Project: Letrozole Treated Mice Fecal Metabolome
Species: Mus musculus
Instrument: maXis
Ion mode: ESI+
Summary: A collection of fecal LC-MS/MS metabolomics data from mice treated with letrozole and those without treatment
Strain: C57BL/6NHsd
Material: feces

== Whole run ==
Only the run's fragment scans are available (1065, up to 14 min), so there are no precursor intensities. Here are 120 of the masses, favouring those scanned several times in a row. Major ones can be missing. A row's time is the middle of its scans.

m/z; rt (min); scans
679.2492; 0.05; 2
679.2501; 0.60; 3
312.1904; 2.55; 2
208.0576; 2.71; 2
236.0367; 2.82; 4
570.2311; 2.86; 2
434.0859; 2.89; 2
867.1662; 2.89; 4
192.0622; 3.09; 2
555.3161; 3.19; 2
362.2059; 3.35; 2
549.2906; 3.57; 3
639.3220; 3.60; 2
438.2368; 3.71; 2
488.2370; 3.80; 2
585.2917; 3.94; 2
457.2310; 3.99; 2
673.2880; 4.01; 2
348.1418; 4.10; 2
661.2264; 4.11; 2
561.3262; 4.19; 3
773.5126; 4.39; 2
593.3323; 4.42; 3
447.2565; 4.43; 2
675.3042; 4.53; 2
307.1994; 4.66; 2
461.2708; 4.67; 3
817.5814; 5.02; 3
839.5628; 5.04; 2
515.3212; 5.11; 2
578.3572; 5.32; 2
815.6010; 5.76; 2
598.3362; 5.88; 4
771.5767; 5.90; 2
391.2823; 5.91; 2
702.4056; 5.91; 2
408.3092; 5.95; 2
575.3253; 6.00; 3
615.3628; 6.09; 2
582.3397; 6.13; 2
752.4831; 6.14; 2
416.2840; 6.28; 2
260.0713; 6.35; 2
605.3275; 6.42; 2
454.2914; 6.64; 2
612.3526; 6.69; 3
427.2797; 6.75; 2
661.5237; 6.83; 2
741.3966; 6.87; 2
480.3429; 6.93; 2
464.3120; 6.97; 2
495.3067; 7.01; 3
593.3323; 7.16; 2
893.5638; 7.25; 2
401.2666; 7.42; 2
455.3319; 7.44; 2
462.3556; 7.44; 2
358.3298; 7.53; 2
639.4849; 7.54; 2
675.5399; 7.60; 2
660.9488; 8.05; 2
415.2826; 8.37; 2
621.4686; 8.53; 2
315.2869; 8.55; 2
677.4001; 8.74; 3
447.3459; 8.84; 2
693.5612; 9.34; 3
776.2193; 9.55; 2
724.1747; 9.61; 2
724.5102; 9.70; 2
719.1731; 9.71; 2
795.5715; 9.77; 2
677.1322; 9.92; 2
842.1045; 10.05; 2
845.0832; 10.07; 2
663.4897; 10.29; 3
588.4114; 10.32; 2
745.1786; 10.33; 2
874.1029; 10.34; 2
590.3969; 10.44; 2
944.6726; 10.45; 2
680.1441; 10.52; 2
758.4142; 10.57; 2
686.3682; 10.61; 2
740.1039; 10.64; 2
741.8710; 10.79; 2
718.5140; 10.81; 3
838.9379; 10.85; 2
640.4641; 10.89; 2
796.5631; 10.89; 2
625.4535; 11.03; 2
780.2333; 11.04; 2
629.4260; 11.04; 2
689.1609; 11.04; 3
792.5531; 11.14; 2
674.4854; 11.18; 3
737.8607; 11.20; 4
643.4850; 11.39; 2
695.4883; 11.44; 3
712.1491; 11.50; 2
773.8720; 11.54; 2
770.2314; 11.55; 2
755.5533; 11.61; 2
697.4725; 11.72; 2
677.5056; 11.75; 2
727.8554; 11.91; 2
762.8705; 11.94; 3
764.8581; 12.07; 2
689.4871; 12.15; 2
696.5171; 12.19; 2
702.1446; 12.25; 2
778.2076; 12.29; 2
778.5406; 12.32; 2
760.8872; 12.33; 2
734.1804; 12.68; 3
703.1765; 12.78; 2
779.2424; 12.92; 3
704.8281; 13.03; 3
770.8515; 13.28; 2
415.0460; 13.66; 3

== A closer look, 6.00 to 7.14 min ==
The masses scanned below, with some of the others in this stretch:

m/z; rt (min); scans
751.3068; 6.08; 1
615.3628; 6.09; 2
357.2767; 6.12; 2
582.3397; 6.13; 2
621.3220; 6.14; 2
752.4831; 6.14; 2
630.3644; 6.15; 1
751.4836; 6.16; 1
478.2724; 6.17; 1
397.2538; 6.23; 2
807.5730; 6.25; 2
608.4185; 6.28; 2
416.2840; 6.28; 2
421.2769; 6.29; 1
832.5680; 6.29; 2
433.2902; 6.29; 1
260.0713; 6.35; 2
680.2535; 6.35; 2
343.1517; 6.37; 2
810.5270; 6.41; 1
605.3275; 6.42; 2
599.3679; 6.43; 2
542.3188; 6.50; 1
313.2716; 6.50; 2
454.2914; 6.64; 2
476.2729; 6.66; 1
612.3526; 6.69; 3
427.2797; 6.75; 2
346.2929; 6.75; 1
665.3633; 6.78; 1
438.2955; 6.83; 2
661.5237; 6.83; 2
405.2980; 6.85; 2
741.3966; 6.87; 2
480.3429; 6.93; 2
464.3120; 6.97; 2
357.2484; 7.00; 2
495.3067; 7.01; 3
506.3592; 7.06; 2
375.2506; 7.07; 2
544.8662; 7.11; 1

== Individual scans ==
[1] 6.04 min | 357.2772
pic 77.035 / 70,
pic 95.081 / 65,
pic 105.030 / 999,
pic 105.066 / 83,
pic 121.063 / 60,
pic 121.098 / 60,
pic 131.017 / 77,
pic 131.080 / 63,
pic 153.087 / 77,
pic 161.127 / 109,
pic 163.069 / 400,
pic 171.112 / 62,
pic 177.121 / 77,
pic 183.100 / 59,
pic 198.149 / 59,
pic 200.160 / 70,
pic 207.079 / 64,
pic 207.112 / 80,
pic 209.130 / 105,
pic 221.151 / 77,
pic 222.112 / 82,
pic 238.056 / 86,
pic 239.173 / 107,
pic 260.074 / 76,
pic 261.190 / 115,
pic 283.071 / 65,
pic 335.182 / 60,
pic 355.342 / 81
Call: Ion formula probably C24H37O2+. This scan alone may not settle the call. Some main peaks are unassigned, so the spectrum may be mixed.

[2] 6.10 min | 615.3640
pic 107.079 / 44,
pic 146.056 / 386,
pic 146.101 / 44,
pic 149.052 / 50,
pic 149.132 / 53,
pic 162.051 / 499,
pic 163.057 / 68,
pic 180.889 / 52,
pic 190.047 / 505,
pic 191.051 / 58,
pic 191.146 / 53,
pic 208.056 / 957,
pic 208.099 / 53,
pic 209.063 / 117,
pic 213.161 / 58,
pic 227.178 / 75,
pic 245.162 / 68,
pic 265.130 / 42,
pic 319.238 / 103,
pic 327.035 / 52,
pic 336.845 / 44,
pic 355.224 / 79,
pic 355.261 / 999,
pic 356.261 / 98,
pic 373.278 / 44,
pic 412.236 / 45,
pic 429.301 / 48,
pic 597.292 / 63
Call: Ion formula probably C34H51N2O8+. Confidence 0.65. Class: Steroids and steroid derivatives.
Annotated peaks:
190.047 C10H8NO3+
213.161 C16H21+
227.178 C17H23+
245.162 C15H21N2O+
265.130 C17H17N2O+
319.238 C24H31+
355.224 C23H31O3+
355.261 C24H35O2+

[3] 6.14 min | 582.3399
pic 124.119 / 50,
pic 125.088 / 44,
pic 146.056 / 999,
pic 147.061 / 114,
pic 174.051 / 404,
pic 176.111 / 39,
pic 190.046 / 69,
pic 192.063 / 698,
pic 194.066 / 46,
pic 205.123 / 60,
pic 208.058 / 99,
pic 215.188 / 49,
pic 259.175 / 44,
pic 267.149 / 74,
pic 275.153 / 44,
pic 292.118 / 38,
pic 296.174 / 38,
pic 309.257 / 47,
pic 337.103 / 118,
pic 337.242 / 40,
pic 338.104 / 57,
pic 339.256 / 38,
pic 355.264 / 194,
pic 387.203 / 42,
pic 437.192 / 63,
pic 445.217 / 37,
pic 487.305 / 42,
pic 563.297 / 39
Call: Ion formula probably C34H48NO7+. Confidence 0.51.
Annotated peaks:
192.063 C10H10NO3+
208.058 C10H10NO4+
337.103 C20H17O5+
437.192 C26H29O6+

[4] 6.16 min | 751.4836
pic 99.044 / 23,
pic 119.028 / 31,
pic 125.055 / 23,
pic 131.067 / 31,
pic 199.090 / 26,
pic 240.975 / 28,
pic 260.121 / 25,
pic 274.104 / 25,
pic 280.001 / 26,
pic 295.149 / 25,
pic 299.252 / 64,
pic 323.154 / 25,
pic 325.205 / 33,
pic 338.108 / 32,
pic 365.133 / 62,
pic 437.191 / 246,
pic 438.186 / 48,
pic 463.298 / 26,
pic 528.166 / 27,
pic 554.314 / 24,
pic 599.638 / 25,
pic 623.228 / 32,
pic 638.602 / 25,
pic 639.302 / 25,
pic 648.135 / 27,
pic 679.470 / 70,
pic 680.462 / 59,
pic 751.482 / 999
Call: Fragments with one fitting formula: 99.044 C5H7O2+. No confident formula. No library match.

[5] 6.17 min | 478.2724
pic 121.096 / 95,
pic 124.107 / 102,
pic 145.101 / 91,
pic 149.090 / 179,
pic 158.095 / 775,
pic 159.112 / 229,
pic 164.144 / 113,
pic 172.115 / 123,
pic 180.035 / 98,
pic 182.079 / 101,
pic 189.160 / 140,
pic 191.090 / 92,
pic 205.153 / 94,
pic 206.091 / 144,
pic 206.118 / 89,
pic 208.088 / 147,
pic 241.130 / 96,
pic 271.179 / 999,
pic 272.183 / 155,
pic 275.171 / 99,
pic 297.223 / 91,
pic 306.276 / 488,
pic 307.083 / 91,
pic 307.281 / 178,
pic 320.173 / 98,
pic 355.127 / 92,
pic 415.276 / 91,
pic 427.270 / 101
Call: Fragments with one fitting formula: 158.095 C11H12N+, 149.090 C5H13N2O3+, 145.101 C11H13+. No confident formula. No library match.

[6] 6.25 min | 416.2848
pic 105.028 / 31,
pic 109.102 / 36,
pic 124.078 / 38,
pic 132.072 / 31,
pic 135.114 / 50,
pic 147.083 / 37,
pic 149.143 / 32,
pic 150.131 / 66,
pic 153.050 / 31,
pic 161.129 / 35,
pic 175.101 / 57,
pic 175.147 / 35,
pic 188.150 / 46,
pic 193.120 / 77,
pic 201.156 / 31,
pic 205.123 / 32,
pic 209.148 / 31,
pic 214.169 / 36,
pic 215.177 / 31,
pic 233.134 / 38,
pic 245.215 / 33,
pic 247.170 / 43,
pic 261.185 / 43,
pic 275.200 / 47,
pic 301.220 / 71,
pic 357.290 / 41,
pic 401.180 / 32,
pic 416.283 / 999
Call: Ion formula probably C18H42NO9+. This spectrum alone may not be enough to confirm it.

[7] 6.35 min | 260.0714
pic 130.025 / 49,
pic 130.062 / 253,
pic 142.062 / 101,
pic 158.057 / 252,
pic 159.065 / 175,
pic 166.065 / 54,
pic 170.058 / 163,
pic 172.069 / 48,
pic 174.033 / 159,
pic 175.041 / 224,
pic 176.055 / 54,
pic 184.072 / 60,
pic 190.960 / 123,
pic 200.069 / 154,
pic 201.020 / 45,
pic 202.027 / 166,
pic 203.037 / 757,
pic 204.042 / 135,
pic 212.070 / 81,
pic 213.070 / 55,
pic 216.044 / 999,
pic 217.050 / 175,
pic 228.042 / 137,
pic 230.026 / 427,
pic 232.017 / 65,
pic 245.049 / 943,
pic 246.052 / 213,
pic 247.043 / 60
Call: Ion C14H14NO2S+, likely [M+H]+ of C14H13NO2S; structure open. Confidence 0.85.
Annotated peaks:
170.058 C11H8NO+
200.069 C12H10NO2+
203.037 C11H9NOS+•
216.044 C12H10NOS+
230.026 C12H8NO2S+
245.049 C13H11NO2S+•

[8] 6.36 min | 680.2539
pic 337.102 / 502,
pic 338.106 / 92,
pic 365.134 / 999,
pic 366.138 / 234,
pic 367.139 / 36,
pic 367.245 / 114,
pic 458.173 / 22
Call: Formula candidates: C32H42NO15+ 0.27. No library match.

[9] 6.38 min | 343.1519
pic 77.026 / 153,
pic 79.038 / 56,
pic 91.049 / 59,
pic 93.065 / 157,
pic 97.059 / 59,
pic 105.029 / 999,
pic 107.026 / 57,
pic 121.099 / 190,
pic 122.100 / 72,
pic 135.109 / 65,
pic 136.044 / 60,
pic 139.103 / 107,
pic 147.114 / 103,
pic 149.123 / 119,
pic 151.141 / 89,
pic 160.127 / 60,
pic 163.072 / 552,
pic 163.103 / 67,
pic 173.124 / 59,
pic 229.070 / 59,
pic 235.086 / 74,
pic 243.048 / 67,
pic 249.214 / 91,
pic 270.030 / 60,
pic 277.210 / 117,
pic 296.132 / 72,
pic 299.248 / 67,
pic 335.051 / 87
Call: The ion is C20H23O5+. Some main peaks are unassigned, so the spectrum may be mixed.

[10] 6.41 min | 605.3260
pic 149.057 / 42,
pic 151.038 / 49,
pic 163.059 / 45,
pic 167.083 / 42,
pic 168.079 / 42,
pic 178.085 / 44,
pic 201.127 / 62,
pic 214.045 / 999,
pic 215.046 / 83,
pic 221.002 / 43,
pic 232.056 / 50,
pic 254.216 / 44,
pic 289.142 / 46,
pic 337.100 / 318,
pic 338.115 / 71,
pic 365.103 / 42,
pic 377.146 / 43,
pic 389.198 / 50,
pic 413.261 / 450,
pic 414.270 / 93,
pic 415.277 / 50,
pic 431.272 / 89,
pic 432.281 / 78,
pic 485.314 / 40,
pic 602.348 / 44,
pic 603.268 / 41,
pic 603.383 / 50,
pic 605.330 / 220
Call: Ion formula probably C29H51NO10P+. What was isolated is the M+1 isotope of that ion. Confidence 0.71.

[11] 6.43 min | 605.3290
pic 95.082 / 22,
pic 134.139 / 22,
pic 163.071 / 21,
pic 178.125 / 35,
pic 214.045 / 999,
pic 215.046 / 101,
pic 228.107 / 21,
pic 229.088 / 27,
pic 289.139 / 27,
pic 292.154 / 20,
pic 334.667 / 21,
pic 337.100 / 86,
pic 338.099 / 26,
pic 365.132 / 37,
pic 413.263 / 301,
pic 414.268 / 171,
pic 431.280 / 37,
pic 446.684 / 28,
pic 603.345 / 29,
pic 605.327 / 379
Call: Ion formula probably C29H51NO10P+. What was isolated is the M+1 isotope of that ion. Confidence 0.63.

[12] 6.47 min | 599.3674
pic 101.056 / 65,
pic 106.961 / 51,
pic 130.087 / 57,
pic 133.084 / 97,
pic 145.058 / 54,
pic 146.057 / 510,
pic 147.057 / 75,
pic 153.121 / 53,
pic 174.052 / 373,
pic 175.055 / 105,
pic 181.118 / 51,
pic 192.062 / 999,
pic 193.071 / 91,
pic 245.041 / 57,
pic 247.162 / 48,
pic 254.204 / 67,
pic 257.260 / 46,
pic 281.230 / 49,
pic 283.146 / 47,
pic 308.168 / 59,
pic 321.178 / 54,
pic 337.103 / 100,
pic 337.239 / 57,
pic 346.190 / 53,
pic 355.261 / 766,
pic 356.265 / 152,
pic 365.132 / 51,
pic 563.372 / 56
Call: Ion C34H51N2O7+, likely [M+NH4]+ of C34H47NO7; structure open. Confidence 0.91. Class: Steroids and steroid derivatives. This scan alone may not settle the call.
Structure candidates for C34H47NO7 [M+NH4]+, most likely first:
CC(CCC(=O)O)C1CCC2C3C(O)CC4CC(OC(=O)CC5C(=O)Nc6ccccc65)CCC4(C)C3CC(O)C12C (in silico), p=13%
not listed, p=87%
Annotated peaks:
145.058 C5H9N2O3+
174.052 C10H8NO2+
245.041 C13H9O5+
247.162 C11H23N2O4+
308.168 C13H26NO7+
321.178 C17H25N2O4+
355.261 C24H35O2+
365.132 C17H21N2O7+

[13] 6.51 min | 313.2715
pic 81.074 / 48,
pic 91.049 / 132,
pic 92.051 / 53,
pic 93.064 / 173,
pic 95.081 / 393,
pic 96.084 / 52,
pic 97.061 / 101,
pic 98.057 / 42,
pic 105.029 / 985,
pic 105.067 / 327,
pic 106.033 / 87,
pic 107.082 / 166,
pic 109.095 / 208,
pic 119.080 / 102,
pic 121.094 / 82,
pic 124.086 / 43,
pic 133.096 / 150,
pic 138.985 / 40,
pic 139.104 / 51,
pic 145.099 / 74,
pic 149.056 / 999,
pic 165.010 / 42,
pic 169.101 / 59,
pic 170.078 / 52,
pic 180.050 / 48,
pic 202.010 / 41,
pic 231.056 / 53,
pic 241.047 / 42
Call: Ion formula probably C19H37O3+. May be an in-source fragment. Some main peaks are unassigned, so the spectrum may be mixed.

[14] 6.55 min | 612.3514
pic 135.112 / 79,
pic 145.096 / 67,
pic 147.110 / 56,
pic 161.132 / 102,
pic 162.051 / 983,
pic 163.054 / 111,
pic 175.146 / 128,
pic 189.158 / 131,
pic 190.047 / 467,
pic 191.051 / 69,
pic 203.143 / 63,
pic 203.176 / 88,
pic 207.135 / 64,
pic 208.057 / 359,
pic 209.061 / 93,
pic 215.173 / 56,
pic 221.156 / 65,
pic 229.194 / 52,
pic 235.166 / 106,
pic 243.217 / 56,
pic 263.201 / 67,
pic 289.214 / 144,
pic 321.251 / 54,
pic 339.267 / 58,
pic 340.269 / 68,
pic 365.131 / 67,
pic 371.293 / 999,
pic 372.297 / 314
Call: Fragments with one fitting formula: 161.132 C12H17+, 147.110 C6H15N2O2+. No confident formula. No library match.

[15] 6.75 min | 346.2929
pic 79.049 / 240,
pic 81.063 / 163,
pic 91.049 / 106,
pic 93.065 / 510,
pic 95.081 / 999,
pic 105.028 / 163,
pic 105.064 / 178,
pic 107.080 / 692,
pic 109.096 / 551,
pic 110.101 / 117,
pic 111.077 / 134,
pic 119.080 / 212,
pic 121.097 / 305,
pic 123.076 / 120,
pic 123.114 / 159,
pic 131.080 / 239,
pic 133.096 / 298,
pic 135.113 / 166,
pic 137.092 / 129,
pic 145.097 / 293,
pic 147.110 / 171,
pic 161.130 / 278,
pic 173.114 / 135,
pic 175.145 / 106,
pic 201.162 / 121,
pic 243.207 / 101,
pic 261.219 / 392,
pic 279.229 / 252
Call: Ion formula probably C19H40NO4+. Some main peaks are unassigned, so the spectrum may be mixed.

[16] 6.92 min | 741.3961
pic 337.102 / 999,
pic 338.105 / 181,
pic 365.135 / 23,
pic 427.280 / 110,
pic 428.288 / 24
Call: Formula candidates: C45H57O9+ 0.14. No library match.

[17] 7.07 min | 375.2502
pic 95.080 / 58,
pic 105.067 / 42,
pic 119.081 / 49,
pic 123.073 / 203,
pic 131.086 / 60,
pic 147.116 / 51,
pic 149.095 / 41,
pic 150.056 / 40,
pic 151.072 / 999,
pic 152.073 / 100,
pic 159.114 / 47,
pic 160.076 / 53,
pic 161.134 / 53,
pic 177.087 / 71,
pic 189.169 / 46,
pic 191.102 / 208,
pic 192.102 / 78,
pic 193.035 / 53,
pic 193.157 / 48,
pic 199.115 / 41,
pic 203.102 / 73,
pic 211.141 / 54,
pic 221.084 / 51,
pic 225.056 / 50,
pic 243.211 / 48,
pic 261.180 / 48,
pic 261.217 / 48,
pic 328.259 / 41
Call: Ion formula probably C23H35O4+. This scan alone may not settle the call. Some main peaks are unassigned, so the spectrum may be mixed.

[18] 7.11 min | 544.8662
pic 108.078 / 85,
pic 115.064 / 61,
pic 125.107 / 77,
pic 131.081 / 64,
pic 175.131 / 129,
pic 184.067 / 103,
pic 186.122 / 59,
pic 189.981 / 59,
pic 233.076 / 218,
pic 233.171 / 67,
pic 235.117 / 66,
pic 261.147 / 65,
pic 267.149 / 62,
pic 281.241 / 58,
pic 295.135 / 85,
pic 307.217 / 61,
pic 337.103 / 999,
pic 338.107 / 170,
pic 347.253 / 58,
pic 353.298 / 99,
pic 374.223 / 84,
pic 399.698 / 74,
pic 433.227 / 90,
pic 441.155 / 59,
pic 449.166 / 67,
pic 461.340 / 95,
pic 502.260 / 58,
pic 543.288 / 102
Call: Fragments with one fitting formula: 125.107 C7H13N2+. No confident formula. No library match.

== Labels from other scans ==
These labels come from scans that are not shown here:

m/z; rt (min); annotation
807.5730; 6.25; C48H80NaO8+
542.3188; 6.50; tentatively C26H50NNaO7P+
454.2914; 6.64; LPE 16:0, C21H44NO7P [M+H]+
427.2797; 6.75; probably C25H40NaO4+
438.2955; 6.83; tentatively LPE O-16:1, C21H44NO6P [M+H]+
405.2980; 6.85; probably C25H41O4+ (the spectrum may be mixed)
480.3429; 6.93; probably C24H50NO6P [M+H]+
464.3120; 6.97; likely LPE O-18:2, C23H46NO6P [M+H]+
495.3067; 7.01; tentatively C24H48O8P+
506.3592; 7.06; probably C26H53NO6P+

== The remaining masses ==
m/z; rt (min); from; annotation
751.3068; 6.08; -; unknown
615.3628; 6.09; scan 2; tentatively C34H51N2O8+
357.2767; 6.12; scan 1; tentatively C24H37O2+ (the spectrum may be mixed)
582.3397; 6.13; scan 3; tentatively C34H48NO7+
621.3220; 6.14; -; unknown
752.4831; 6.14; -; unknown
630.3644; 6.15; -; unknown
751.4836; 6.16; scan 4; unknown
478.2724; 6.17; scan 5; unknown
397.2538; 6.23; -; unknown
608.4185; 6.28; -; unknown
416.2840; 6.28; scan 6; tentatively C18H42NO9+
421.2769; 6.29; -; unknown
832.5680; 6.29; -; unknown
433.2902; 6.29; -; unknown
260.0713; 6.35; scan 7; probably C14H13NO2S [M+H]+
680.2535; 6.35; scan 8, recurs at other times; unknown (perhaps background, or a peak's tail)
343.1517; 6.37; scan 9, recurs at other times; probably C20H23O5+ (the spectrum may be mixed) (perhaps background, or a peak's tail)
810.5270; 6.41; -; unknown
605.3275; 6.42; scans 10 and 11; perhaps an isotope peak of C29H51NO10P+
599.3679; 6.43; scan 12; probably C34H47NO7 [M+NH4]+
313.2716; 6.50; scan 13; tentatively C19H37O3+ (the spectrum may be mixed)
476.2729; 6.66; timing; probably [M+Na]+ of the molecule that gives 454.2914 (LPE 16:0)
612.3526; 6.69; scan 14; unknown
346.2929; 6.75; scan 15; tentatively C19H40NO4+ (the spectrum may be mixed)
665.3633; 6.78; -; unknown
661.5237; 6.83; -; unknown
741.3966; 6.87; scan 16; unknown
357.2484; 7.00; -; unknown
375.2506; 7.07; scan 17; tentatively C23H35O4+ (the spectrum may be mixed)
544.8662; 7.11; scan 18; unknown

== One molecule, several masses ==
- At 6.64 min, 2 masses probably come from one molecule, LPE 16:0 (C21H44NO7P): 454.2914 [M+H]+ and 476.2729 [M+Na]+.